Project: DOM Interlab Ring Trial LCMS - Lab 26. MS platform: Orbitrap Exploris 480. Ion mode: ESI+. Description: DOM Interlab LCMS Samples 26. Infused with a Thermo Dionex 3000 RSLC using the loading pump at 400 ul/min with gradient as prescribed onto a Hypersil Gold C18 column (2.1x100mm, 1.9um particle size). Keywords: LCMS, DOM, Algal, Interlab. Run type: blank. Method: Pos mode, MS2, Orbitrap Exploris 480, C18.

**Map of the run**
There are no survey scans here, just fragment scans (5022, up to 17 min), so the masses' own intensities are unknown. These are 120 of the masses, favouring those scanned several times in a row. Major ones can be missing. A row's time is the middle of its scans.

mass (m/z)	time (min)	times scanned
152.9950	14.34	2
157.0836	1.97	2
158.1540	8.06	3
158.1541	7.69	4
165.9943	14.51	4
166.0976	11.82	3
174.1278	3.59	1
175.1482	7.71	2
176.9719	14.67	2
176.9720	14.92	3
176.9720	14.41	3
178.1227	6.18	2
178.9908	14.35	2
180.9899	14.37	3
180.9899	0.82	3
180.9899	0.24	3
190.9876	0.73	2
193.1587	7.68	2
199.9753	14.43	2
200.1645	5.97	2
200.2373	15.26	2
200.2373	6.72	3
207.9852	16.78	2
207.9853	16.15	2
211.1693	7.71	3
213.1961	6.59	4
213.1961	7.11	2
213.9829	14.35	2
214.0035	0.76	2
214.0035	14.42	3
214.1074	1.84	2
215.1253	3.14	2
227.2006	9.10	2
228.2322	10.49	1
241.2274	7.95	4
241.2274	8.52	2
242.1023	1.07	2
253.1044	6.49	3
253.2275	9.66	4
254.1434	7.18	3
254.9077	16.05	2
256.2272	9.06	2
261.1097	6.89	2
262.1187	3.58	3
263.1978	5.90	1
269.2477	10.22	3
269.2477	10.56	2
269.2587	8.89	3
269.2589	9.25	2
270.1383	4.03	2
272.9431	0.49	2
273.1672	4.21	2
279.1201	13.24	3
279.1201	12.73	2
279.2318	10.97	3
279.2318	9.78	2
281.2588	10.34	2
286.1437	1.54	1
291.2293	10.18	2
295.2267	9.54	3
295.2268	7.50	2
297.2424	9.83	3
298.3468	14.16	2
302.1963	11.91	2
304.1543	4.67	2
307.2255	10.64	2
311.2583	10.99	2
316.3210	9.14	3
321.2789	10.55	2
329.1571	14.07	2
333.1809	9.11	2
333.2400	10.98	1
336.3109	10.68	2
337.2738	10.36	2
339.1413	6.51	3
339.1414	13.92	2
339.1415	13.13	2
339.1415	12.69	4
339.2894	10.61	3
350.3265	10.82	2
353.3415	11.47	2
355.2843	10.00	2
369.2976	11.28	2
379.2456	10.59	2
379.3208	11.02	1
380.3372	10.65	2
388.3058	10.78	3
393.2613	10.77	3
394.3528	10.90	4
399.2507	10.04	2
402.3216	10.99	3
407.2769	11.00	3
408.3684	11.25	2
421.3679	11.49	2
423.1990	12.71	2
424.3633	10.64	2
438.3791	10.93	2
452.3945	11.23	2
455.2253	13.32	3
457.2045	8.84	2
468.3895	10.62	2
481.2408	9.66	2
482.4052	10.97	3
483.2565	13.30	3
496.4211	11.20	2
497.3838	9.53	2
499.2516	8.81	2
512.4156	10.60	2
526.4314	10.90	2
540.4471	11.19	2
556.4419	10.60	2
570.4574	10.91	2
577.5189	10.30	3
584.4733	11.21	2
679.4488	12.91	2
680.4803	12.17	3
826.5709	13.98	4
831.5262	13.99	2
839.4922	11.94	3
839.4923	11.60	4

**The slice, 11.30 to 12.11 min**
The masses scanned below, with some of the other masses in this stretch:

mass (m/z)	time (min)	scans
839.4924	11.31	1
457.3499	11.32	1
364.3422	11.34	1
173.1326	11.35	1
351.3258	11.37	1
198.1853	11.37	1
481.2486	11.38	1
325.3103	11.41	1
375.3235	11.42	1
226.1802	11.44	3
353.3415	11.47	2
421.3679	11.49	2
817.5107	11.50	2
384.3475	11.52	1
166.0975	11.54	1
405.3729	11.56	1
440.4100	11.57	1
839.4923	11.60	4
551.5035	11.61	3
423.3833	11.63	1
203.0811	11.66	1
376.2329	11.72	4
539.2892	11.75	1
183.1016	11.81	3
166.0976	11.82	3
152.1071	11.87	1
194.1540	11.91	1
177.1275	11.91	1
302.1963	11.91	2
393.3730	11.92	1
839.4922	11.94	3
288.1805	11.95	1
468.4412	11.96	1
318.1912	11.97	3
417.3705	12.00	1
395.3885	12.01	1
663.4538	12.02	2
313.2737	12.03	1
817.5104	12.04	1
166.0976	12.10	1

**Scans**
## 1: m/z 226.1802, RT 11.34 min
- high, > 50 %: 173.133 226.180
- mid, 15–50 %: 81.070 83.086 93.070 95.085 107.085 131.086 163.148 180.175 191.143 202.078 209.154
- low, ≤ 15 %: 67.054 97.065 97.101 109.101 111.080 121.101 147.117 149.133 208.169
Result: The ion is C13H24NO2+. (p = 1.00)

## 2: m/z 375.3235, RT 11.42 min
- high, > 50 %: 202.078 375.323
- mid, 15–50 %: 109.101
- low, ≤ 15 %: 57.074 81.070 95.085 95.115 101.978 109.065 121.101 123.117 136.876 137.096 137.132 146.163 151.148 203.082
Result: The ion is C23H44NaO2+. Another ion of the same compound would help confirm this.

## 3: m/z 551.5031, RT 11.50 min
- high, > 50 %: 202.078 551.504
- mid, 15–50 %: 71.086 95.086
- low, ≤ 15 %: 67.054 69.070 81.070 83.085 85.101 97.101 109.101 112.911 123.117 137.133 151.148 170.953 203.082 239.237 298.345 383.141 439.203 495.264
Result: Tentative composition C35H67O4+. This spectrum alone may not be enough to confirm it.

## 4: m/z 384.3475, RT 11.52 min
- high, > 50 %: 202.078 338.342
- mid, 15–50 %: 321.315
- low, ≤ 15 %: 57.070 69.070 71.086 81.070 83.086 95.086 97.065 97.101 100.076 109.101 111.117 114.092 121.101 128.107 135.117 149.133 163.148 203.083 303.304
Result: C23H46NO3+; most likely C23H45NO3 as [M+H]+. No structure assigned. (p = 0.98)

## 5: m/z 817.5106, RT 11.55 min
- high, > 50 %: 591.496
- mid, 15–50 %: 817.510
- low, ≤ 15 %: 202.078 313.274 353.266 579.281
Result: A weak lead: SQDG 32:0, C41H78O12S, [M+Na]+. (p = 0.64)

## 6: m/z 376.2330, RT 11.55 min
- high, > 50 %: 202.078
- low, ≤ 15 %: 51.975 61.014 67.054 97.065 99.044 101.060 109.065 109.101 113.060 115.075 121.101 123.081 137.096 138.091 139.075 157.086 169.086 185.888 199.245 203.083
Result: Tentative composition C18H34NO7+. Another ion of the same compound would help confirm this.

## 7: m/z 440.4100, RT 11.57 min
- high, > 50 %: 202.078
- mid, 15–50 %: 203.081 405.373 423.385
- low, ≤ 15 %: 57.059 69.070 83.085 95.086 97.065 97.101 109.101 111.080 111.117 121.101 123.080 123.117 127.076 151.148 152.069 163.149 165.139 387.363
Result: Losses from the precursor: H2O + NH3 to 405.373. Tentative composition C27H54NO3+.

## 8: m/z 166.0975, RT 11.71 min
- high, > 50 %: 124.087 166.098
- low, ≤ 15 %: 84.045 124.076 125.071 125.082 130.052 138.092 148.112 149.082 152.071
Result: C8H12N3O+; most likely C8H11N3O as [M+H]+. No structure assigned. (p = 0.98).
Ranked candidates for C8H11N3O [M+H]+:
- N-(2,5-dimethylpyrimidin-4-yl)acetamide, CC(=O)Nc1nc(C)ncc1C (in silico) (0.08)
- N-(2,6-dimethylpyrimidin-4-yl)acetamide, CC(=O)Nc1cc(C)nc(C)n1 (in silico) (0.06)
- N-(4,6-dimethylpyrimidin-2-yl)acetamide, CC(=O)Nc1nc(C)cc(C)n1 (0.06)
- not listed (0.80)

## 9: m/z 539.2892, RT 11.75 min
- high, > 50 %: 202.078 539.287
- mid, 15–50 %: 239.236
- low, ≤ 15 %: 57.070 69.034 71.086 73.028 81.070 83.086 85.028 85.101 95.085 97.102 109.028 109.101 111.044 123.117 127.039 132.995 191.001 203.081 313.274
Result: Fragments with one fitting formula: 127.039 C6H7O3+, 111.044 C6H7O2+, 109.101 C8H13+, 109.028 C6H5O2+, 71.086 C5H11+. No confident formula. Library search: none.

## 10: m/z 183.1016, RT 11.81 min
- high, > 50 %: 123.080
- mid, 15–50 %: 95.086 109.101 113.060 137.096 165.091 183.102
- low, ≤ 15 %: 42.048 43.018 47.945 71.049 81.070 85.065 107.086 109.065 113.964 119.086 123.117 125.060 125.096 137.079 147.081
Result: C10H15O3+; most likely C10H14O3 as [M+H]+. No structure assigned. (p = 0.84)

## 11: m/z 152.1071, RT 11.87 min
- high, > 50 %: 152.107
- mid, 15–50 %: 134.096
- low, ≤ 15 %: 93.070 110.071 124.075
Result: C9H14NO+; most likely C9H13NO as [M+H]+. No structure assigned. (p = 0.98).
Ranked candidates for C9H13NO [M+H]+:
- Halostachine, CNCC(O)c1ccccc1 (0.18)
- OC1CC=CC2=C1NCCC2 (0.04)
- not listed (0.78)

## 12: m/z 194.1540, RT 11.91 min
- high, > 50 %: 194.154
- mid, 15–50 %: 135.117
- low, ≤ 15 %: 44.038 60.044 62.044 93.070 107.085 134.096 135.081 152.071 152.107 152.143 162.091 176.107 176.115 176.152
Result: C12H20NO+; most likely C12H19NO as [M+H]+. No structure assigned. (p = 0.92).
Ranked candidates for C12H19NO [M+H]+:
- N-(1-adamantyl)acetamide, CC(=O)NC12CC3CC(CC(C3)C1)C2 (0.35)
- 2-carene-8-acetamide, CC(=O)NCC1(C)C2C=C(C)CCC21 (0.18)
- 3-(3,7-dimethyl-7-bicyclo[4.1.0]hept-2-enyl)propanamide, CC1=CC2C(CC1)C2(C)CCC(N)=O (0.04)
- not listed (0.43)

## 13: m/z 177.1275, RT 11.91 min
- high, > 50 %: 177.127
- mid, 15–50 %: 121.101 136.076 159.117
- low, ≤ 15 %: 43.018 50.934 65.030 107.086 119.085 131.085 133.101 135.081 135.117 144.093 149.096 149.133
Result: The ion is C12H17O+. (p = 0.99)

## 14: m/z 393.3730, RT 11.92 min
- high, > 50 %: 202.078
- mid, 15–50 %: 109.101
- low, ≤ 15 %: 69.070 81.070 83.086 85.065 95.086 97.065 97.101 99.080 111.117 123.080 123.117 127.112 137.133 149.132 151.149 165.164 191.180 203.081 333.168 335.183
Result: Fragments with one fitting formula: 151.149 C11H19+, 137.133 C10H17+, 123.117 C9H15+, 109.101 C8H13+, 95.086 C7H11+. No confident formula. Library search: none.

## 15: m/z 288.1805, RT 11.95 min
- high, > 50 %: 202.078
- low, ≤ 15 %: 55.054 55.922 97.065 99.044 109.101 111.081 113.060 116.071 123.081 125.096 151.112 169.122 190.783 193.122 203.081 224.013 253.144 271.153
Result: Fragments with one fitting formula: 111.081 C7H11O+, 97.065 C6H9O+. No confident formula. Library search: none.

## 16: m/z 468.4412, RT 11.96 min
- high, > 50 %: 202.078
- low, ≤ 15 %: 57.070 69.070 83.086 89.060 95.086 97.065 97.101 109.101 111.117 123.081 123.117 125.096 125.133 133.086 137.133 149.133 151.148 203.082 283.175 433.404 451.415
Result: Tentative composition C29H58NO3+.

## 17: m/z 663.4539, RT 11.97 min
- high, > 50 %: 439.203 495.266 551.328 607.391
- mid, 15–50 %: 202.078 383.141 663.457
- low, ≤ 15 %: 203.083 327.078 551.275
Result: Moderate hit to Tris(2,4-di-tert-butylphenyl)phosphate, CC(C)(C)c1ccc(OP(=O)(Oc2ccc(C(C)(C)C)cc2C(C)(C)C)Oc2ccc(C(C)(C)C)cc2C(C)(C)C)c(C(C)(C)C)c1; C42H63O4P as [M+H]+. The formula is firmer than the structure.

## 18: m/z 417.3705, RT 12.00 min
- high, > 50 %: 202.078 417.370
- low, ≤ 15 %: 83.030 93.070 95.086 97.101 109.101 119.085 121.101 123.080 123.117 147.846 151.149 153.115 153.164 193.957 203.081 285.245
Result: The ion is C26H50NaO2+. Another ion of the same compound would help confirm this.

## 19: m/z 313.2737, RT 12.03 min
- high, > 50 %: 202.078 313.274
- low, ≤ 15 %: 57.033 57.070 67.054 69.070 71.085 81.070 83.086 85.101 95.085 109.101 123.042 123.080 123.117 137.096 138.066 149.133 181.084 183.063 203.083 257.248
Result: The ion is C19H37O3+.

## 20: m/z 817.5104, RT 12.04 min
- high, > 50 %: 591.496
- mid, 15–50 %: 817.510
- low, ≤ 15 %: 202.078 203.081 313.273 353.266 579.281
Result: A weak lead: SQDG 32:0, C41H78O12S, [M+Na]+. (p = 0.64)

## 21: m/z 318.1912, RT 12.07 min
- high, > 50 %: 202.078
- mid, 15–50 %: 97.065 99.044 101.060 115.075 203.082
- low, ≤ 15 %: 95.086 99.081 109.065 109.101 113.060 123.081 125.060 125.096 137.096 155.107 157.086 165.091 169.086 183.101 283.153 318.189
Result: Tentative composition C15H28NO6+. This spectrum alone may not be enough to confirm it. (p = 0.80)

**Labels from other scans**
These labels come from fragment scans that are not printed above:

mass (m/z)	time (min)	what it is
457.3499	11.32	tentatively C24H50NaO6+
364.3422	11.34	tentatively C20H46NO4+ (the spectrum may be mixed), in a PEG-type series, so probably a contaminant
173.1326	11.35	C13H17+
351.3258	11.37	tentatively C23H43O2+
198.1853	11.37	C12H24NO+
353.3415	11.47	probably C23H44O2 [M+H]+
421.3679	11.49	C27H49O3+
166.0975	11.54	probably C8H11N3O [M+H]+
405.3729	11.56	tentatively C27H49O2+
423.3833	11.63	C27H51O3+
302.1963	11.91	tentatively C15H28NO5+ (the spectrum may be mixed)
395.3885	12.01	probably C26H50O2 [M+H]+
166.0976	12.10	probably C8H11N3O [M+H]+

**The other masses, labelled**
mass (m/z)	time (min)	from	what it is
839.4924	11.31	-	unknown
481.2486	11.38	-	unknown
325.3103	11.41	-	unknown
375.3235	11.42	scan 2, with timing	probably [M+Na]+ of the molecule that gives 353.3415 (C23H44O2)
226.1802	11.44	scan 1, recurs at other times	C13H24NO2+ (perhaps background, or a peak's tail)
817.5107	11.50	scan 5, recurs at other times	tentatively SQDG 32:0, C41H78O12S [M+Na]+ (perhaps background, or a peak's tail)
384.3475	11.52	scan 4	probably C23H45NO3 [M+H]+
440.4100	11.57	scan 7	tentatively C27H54NO3+
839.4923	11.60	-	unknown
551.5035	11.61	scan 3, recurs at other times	tentatively C35H67O4+ (perhaps background, or a peak's tail)
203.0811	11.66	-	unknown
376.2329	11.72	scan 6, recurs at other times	tentatively C18H34NO7+ (perhaps background, or a peak's tail)
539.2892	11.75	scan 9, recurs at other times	unknown (perhaps background, or a peak's tail)
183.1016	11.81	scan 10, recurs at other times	probably C10H14O3 [M+H]+ (perhaps background, or a peak's tail)
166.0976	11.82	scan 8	probably C8H11N3O [M+H]+
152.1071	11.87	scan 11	probably C9H13NO [M+H]+
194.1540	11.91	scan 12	probably C12H19NO [M+H]+
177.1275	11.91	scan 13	C12H17O+
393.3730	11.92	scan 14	unknown
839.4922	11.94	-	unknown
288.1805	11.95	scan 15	unknown
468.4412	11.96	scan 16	tentatively C29H58NO3+
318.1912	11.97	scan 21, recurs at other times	tentatively C15H28NO6+ (perhaps background, or a peak's tail)
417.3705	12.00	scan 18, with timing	probably [M+Na]+ of the molecule that gives 395.3885 (C26H50O2)
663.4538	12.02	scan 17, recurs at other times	tentatively Tris(2,4-di-tert-butylphenyl)phosphate or an isomer, C42H63O4P [M+H]+, usually a lab contaminant (perhaps background, or a peak's tail)
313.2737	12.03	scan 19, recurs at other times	probably C19H37O3+ (perhaps background, or a peak's tail)
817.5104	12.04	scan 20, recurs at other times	tentatively SQDG 32:0, C41H78O12S [M+Na]+ (perhaps background, or a peak's tail)

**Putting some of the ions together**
- At 11.47 min, 2 masses probably come from one molecule, C23H44O2: 353.3415 [M+H]+ and 375.3235 [M+Na]+.
- At 12.01 min, 2 masses probably come from one molecule, C26H50O2: 395.3885 [M+H]+ and 417.3705 [M+Na]+.